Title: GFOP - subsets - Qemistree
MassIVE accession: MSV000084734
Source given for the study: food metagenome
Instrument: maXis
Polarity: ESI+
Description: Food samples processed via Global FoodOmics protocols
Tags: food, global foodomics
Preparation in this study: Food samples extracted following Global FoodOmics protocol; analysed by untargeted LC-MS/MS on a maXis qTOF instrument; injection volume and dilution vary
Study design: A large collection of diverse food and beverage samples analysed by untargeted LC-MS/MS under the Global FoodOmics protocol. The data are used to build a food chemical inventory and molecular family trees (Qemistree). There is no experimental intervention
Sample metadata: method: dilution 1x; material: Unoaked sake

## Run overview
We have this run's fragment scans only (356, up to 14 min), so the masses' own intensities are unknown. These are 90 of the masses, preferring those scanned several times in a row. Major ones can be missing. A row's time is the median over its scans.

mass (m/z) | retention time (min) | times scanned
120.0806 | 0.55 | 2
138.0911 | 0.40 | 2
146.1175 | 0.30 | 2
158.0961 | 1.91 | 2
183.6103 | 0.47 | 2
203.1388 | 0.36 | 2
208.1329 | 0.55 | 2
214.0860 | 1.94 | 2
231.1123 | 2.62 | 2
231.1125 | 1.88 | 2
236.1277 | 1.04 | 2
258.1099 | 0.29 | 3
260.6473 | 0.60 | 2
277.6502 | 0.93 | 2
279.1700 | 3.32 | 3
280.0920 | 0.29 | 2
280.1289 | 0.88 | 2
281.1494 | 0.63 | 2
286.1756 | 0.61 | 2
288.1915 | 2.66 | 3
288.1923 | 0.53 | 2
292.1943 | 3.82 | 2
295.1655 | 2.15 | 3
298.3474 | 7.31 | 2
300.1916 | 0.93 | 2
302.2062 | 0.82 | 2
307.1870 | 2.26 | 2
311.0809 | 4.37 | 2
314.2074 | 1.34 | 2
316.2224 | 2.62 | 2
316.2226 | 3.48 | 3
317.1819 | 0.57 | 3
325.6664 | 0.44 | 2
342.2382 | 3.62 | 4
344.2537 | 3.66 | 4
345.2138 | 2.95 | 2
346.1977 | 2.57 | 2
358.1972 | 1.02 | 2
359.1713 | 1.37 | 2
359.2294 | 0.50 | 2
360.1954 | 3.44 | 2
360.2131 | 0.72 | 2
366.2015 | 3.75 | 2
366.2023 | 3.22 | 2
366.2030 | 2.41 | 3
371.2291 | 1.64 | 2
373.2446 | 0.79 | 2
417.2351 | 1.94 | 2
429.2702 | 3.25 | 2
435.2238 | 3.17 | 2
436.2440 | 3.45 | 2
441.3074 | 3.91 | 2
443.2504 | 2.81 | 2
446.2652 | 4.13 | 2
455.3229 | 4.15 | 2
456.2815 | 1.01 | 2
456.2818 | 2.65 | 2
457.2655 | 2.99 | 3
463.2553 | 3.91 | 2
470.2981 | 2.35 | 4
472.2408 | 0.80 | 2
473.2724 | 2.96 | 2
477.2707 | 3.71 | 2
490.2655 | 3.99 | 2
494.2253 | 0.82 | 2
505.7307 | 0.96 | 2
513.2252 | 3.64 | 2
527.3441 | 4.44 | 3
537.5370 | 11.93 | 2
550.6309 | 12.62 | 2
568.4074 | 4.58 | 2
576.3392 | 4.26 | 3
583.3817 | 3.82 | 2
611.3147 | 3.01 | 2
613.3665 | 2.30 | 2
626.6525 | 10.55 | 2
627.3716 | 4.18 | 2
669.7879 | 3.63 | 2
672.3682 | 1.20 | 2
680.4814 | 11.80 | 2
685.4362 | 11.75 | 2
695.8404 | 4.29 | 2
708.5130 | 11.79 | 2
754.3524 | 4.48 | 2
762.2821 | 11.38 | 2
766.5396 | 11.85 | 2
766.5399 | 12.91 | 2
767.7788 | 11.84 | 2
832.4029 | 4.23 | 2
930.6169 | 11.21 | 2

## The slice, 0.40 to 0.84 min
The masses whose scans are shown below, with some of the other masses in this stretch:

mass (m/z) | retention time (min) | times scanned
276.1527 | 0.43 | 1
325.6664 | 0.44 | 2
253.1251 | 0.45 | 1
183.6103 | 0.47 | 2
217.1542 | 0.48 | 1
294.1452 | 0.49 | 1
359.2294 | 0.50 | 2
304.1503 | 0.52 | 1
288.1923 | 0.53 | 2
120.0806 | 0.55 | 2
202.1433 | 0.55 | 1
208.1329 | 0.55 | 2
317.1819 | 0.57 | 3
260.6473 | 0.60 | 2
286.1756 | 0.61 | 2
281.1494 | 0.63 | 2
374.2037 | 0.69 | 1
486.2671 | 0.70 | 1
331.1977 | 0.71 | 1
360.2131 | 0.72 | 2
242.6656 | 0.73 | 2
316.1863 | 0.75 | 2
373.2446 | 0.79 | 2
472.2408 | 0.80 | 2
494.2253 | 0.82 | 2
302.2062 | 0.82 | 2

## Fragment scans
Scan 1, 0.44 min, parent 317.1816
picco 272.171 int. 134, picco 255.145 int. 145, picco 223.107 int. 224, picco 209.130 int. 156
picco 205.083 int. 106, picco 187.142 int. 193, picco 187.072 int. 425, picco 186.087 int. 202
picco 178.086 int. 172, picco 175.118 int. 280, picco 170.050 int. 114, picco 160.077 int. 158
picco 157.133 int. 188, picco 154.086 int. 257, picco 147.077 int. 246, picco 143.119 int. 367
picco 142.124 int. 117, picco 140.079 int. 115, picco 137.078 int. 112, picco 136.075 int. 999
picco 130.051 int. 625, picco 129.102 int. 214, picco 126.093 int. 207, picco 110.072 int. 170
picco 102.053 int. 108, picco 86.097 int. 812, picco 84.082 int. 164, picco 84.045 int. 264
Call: Fragments: 187.072 C7H11N2O4+, 154.086 C8H12NO2+, 86.097 C5H12N+, 84.045 C4H6NO+. Tentative composition C13H25N4O5+. Confidence 0.57.
Candidates for C13H24N4O5 [M+H]+, with the chance of each:
- Leu-Gly-Gln, CC(C)CC(N)C(=O)NCC(=O)NC(CCC(N)=O)C(=O)O (12%)
- Gly-Ile-Gln, CCC(C)C(NC(=O)CN)C(=O)NC(CCC(N)=O)C(=O)O (5%)
- Ile-Gly-Gln, CCC(C)C(N)C(=O)NCC(=O)NC(CCC(N)=O)C(=O)O (5%)
- Gly-Leu-Gln, CC(C)CC(NC(=O)CN)C(=O)NC(CCC(N)=O)C(=O)O (5%)
- something else (73%)

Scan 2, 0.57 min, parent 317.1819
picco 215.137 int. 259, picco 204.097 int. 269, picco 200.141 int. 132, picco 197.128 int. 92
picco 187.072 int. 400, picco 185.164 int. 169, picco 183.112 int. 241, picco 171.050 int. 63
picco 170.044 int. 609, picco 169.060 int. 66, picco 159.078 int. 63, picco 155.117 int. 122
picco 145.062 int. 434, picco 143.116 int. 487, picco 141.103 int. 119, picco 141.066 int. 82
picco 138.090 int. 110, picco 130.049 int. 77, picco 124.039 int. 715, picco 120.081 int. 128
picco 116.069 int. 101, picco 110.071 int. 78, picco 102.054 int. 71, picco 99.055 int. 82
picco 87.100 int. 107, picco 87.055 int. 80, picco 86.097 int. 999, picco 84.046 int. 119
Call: Fragments with one fitting formula: 141.103 C7H13N2O+, 141.066 C6H9N2O2+, 120.081 C8H10N+, 99.055 C4H7N2O+, 87.055 C3H7N2O+. No formula scored well. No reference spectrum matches.

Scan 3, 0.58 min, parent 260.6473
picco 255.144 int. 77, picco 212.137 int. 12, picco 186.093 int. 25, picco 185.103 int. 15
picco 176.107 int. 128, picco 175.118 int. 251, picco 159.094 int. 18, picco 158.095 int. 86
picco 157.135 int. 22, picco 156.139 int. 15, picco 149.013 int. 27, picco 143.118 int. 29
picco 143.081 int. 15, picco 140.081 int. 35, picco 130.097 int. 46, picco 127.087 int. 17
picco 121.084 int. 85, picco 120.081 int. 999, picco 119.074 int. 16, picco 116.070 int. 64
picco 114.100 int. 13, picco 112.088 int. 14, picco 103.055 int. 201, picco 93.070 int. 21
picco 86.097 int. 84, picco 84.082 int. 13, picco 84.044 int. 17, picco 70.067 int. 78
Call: No formula scored well. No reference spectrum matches.

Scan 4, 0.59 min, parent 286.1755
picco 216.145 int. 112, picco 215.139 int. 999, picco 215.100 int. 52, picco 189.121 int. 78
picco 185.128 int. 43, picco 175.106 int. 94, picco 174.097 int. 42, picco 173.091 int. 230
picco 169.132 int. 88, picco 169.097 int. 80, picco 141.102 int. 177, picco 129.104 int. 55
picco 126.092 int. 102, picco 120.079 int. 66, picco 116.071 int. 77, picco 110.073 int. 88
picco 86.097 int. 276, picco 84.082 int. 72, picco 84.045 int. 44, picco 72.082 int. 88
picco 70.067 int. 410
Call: Fragment formulas: 215.139 C10H19N2O3+, 141.102 C7H13N2O+, 86.097 C5H12N+. Ion C13H24N3O4+, likely [M+H]+ of C13H23N3O4; structure open. Confidence 0.96.
Candidates for C13H23N3O4 [M+H]+, with the chance of each:
- Ala-Pro-Val, CC(N)C(=O)N1CCCC1C(=O)NC(C(=O)O)C(C)C (27%)
- something else (73%)

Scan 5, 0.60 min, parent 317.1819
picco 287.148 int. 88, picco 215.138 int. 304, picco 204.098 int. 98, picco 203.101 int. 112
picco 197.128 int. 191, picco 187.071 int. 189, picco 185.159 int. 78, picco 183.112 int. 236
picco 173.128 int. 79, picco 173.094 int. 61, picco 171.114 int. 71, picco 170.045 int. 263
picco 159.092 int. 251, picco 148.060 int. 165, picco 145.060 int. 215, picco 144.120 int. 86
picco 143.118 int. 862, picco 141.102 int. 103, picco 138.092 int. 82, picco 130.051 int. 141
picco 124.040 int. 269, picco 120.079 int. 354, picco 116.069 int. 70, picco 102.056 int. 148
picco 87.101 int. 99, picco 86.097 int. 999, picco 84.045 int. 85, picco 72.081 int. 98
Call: Fragments with one fitting formula: 141.102 C7H13N2O+, 138.092 C8H12NO+, 124.040 C6H6NO2+, 86.097 C5H12N+, 72.081 C4H10N+. Often a marker: 86.097 (leucine or isoleucine immonium); isomers are possible. No formula scored well. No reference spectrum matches.

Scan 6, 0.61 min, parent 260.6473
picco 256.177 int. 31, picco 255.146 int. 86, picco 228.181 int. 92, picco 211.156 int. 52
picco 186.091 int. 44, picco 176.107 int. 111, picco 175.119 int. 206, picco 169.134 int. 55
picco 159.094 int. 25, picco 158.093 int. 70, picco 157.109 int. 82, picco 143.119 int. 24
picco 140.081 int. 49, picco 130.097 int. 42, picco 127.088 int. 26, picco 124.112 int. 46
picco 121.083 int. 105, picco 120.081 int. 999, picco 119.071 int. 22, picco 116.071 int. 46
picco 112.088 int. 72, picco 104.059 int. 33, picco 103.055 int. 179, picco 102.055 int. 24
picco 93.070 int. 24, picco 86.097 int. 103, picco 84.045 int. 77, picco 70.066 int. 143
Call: No formula scored well. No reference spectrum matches.

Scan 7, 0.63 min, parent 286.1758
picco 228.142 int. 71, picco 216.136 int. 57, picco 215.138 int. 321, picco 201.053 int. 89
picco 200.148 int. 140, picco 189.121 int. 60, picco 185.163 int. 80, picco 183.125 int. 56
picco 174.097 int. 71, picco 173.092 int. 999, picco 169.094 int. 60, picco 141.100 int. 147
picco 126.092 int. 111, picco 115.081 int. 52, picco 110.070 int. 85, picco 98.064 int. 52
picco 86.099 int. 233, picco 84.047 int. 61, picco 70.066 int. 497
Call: Ion C13H24N3O4+, likely [M+H]+ of C13H23N3O4; structure open. This scan alone may not settle the call. Confidence 0.92.
Candidates for C13H23N3O4 [M+H]+, with the chance of each:
- Ala-Pro-Val, CC(N)C(=O)N1CCCC1C(=O)NC(C(=O)O)C(C)C (25%)
- something else (75%)

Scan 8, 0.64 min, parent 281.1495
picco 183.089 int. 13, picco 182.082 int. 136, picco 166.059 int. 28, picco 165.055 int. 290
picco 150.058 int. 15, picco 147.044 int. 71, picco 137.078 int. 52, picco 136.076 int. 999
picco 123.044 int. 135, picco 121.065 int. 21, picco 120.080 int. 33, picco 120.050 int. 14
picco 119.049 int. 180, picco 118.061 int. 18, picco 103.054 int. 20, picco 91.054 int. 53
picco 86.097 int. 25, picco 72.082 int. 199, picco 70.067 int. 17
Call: Fragment formulas: 182.082 C9H12NO3+, 165.055 C9H9O3+, 136.076 C8H10NO+, 119.049 C8H7O+. Ion C14H21N2O4+, likely [M+H]+ of C14H20N2O4; structure open. Confidence 0.99. Class: Carboxylic acids and derivatives.

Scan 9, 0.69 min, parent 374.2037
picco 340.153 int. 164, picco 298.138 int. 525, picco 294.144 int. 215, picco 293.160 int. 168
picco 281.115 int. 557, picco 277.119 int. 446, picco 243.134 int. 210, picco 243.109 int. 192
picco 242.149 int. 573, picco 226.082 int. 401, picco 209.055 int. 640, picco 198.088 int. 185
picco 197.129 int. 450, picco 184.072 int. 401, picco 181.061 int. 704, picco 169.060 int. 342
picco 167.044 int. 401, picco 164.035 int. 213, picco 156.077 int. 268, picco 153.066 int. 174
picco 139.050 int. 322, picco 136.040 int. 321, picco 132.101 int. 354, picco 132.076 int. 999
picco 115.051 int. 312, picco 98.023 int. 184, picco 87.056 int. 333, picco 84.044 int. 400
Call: Fragments with one fitting formula: 156.077 C6H10N3O2+, 139.050 C6H7N2O2+, 115.051 C4H7N2O2+, 98.023 C4H4NO2+, 84.044 C4H6NO+. Often a marker: 84.044 (glutamate or glutamine fragment); isomers are possible. No formula scored well. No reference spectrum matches.

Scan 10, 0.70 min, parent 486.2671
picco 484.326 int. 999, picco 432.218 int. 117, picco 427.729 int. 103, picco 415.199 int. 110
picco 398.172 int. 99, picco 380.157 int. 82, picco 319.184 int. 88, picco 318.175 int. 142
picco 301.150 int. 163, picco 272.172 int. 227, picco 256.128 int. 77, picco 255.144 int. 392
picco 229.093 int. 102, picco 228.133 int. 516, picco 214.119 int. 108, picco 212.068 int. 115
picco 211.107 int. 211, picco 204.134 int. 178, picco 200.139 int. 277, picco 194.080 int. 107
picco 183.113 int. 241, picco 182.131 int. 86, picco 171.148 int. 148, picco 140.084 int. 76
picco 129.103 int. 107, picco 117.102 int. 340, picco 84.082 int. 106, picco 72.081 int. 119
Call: Fragments with one fitting formula: 129.103 C6H13N2O+, 117.102 C5H13N2O+, 72.081 C4H10N+. No formula scored well. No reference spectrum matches.

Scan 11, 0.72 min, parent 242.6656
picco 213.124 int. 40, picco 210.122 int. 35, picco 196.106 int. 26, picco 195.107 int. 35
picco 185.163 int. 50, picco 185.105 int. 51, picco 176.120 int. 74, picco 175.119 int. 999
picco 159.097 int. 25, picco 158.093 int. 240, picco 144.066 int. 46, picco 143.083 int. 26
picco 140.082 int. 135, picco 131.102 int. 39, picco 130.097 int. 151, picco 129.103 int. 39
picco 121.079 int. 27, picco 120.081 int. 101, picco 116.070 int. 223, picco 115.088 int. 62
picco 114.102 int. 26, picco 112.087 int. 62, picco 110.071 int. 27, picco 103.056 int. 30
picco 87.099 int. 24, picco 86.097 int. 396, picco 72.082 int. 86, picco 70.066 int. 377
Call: No formula scored well. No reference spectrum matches.

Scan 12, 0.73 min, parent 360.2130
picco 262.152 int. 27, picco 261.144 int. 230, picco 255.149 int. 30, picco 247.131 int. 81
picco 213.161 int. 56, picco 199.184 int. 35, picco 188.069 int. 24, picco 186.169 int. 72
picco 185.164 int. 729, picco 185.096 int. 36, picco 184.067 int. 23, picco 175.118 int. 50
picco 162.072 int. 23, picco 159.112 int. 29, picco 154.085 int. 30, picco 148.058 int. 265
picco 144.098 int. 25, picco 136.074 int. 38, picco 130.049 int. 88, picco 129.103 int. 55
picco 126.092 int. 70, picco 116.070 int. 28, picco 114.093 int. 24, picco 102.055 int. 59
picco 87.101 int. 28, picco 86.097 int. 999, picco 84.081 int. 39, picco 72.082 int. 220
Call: Fragments with one fitting formula: 126.092 C7H12NO+, 102.055 C4H8NO2+, 86.097 C5H12N+. Often a marker: 86.097 (leucine or isoleucine immonium); isomers are possible. No formula scored well. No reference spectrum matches.

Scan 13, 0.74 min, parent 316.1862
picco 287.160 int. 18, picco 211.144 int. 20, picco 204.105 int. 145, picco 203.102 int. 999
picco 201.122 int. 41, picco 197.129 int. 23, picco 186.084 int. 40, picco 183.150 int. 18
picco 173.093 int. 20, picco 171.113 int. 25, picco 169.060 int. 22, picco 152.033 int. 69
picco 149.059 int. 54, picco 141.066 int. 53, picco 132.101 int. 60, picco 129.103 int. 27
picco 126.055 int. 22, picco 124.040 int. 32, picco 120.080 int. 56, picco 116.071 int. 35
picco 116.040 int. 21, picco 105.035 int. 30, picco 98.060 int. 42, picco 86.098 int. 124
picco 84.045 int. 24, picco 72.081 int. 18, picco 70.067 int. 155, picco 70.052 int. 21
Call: Tentative composition C14H26N3O5+. This spectrum alone may not be enough to confirm it. Confidence 0.61.
Candidates for C14H25N3O5 [M+H]+, with the chance of each:
- Ser-Pro-Ile, CCC(C)C(NC(=O)C1CCCN1C(=O)C(N)CO)C(=O)O (16%)
- Ser-Pro-Leu, CC(C)CC(NC(=O)C1CCCN1C(=O)C(N)CO)C(=O)O (5%)
- something else (79%)

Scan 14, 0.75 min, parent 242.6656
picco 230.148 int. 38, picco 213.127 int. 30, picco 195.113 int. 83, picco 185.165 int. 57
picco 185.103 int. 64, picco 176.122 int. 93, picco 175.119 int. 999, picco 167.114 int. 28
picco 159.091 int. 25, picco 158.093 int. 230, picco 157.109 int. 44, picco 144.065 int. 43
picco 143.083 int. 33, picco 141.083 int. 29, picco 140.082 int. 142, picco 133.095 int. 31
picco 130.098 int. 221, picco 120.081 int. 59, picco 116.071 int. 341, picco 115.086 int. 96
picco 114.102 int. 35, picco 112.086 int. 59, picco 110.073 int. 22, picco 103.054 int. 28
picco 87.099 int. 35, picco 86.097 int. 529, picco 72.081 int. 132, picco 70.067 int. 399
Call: No formula scored well. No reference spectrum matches.

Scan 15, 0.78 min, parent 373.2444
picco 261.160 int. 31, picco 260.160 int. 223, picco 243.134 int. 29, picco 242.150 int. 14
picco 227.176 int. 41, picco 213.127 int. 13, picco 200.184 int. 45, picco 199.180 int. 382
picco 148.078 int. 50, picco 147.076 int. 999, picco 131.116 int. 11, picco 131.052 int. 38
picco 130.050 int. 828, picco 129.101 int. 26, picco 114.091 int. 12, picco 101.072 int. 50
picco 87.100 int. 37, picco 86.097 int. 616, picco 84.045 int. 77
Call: Fragments: 147.076 C5H11N2O3+, 130.050 C5H8NO3+, 86.097 C5H12N+. Ion C17H33N4O5+, likely [M+H]+ of C17H32N4O5; structure open. Confidence 1.00. Class: Polypeptides.
Candidates for C17H32N4O5 [M+H]+, with the chance of each:
- Leu-Leu-Gln, CC(C)CC(N)C(=O)NC(CC(C)C)C(=O)NC(CCC(N)=O)C(=O)O (12%)
- Ile-Ile-Gln, CCC(C)C(N)C(=O)NC(C(=O)NC(CCC(N)=O)C(=O)O)C(C)CC (9%)
- Leu-Ile-Gln, CCC(C)C(NC(=O)C(N)CC(C)C)C(=O)NC(CCC(N)=O)C(=O)O (8%)
- Ile-Leu-Gln, CCC(C)C(N)C(=O)NC(CC(C)C)C(=O)NC(CCC(N)=O)C(=O)O (7%)
- something else (64%)

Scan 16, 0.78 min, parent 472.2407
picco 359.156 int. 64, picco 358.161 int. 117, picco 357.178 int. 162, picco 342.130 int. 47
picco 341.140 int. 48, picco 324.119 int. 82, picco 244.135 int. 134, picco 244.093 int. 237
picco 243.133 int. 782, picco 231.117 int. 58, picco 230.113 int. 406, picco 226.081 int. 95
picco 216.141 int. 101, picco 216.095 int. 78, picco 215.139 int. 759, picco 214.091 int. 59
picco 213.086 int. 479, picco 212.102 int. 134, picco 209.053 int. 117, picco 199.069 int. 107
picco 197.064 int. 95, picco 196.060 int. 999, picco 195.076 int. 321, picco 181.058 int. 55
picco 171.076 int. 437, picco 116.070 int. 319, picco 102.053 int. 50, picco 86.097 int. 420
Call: Fragment formulas: 215.139 C10H19N2O3+, 196.060 C9H10NO4+. Tentative composition C20H34N5O8+. Confidence 0.51.

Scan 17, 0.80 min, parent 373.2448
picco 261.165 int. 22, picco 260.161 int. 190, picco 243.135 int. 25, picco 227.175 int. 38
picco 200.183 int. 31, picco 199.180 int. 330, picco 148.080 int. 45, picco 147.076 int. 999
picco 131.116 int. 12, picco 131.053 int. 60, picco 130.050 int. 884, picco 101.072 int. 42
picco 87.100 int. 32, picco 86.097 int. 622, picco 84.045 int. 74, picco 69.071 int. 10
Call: Fragments: 260.161 C11H22N3O4+, 199.180 C11H23N2O+, 147.076 C5H11N2O3+, 130.050 C5H8NO3+, 86.097 C5H12N+, 84.045 C4H6NO+. Ion C17H33N4O5+, likely [M+H]+ of C17H32N4O5; structure open. Confidence 1.00. Class: Polypeptides.
Candidates for C17H32N4O5 [M+H]+, with the chance of each:
- Leu-Leu-Gln, CC(C)CC(N)C(=O)NC(CC(C)C)C(=O)NC(CCC(N)=O)C(=O)O (12%)
- Ile-Ile-Gln, CCC(C)C(N)C(=O)NC(C(=O)NC(CCC(N)=O)C(=O)O)C(C)CC (9%)
- Leu-Ile-Gln, CCC(C)C(NC(=O)C(N)CC(C)C)C(=O)NC(CCC(N)=O)C(=O)O (8%)
- Ile-Leu-Gln, CCC(C)C(N)C(=O)NC(CC(C)C)C(=O)NC(CCC(N)=O)C(=O)O (7%)
- something else (64%)

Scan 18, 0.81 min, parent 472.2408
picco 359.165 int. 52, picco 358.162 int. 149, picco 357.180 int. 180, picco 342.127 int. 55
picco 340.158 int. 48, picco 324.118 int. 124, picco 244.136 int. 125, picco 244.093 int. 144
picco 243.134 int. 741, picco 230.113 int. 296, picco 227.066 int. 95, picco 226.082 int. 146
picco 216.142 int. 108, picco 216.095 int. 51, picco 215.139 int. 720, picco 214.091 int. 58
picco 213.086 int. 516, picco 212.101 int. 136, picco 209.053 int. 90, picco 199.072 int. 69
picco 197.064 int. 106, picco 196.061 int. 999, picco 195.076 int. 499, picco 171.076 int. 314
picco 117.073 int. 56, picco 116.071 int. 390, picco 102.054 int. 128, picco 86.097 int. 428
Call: Fragments: 243.134 C11H19N2O4+, 215.139 C10H19N2O3+, 196.061 C9H10NO4+, 195.076 C9H11N2O3+, 116.071 C5H10NO2+, 86.097 C5H12N+. Tentative composition C20H34N5O8+. Confidence 0.51.

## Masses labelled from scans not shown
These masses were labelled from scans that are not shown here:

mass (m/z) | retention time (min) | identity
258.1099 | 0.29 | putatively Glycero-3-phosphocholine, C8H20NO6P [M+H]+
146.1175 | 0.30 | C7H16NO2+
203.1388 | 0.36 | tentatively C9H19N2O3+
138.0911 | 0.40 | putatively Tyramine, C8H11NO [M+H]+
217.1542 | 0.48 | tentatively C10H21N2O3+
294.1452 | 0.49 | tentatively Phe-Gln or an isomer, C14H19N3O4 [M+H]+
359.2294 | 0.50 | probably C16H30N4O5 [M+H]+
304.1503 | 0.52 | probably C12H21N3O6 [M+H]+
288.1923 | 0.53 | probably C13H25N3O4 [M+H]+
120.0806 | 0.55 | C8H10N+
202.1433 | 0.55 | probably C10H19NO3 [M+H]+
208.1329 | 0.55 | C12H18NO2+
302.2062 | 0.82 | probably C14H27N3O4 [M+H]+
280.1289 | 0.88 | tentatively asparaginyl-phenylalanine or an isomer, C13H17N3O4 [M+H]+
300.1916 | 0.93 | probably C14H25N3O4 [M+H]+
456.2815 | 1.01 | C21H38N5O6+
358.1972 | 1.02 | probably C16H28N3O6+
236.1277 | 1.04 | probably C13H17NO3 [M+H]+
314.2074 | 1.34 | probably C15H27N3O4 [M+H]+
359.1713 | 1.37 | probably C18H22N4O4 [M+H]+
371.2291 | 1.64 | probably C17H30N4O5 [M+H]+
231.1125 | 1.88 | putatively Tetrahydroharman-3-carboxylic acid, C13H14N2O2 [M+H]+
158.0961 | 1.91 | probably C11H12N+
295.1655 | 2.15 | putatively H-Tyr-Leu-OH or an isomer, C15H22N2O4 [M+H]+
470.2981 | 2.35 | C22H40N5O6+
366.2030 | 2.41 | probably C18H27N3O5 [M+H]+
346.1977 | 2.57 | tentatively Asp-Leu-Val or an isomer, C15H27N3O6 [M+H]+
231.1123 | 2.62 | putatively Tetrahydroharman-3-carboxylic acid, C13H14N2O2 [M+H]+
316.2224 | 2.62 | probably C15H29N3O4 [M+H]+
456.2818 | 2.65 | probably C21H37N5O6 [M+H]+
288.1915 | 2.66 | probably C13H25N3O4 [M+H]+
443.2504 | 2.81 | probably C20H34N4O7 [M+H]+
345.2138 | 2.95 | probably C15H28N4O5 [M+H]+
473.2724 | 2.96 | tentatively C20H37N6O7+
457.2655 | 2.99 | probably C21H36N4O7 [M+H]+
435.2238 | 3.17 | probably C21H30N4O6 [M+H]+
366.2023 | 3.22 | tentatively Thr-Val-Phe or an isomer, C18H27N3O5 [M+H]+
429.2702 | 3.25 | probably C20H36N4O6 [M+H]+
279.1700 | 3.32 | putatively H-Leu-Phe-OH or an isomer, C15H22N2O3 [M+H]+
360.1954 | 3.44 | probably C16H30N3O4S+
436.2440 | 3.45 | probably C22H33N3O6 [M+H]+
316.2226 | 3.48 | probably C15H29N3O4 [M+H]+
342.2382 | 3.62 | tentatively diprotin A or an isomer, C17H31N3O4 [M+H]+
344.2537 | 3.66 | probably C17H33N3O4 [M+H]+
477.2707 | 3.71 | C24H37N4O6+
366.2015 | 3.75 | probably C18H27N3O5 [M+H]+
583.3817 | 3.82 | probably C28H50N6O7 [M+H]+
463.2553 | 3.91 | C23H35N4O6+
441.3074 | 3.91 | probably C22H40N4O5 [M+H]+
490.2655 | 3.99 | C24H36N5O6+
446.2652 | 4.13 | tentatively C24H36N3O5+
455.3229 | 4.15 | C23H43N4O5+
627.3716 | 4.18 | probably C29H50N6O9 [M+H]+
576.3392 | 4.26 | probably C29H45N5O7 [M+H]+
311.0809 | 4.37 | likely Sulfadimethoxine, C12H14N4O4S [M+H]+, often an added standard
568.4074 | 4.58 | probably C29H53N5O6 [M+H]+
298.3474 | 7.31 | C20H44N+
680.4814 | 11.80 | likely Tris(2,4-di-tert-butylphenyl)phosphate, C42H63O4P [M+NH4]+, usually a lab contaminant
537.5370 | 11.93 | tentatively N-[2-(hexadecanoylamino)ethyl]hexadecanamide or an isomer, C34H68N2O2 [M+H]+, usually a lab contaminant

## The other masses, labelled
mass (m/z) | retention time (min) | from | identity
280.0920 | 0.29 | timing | probably [M+Na]+ of the molecule that gives 258.1099 (putatively Glycero-3-phosphocholine)
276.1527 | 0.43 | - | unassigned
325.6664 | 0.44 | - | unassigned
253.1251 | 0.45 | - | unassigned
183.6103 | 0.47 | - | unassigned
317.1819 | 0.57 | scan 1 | tentatively C13H25N4O5+
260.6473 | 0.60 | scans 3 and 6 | unassigned
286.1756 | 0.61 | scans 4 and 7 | probably C13H23N3O4 [M+H]+
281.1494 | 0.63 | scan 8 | probably C14H20N2O4 [M+H]+
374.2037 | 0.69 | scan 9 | unassigned
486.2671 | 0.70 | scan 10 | unassigned
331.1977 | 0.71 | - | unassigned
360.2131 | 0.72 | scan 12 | unassigned
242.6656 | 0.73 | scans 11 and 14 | unassigned
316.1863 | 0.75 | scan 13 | tentatively C14H26N3O5+
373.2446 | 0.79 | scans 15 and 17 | probably C17H32N4O5 [M+H]+
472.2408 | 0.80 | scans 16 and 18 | tentatively C20H34N5O8+
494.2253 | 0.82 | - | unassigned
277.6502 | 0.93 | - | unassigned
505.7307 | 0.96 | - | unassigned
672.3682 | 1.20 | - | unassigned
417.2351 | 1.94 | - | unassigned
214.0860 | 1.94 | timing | probably [M+H-NH3]+ of the molecule that gives 231.1125 (putatively Tetrahydroharman-3-carboxylic acid)
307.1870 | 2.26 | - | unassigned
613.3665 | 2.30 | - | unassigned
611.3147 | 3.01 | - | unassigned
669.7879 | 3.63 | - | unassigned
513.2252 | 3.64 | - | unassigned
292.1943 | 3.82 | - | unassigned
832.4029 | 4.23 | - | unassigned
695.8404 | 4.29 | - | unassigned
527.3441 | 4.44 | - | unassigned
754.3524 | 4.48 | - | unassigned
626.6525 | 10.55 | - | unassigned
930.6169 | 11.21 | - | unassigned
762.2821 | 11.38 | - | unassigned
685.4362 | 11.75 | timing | probably [M+Na]+ of the molecule that gives 680.4814 (likely Tris(2,4-di-tert-butylphenyl)phosphate), usually a lab contaminant
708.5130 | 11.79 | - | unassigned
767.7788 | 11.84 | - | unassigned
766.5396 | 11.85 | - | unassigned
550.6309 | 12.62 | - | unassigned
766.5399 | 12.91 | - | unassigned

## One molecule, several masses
- At 0.29 min, 2 masses probably come from one molecule, putatively Glycero-3-phosphocholine (C8H20NO6P): 258.1099 [M+H]+ and 280.0920 [M+Na]+.
- At 1.88 min, 2 masses probably come from one molecule, putatively Tetrahydroharman-3-carboxylic acid (C13H14N2O2): 231.1125 [M+H]+ and 214.0860 [M+H-NH3]+.
- At 11.80 min, 2 masses probably come from one molecule, likely Tris(2,4-di-tert-butylphenyl)phosphate (C42H63O4P), usually a lab contaminant: 680.4814 [M+NH4]+ and 685.4362 [M+Na]+.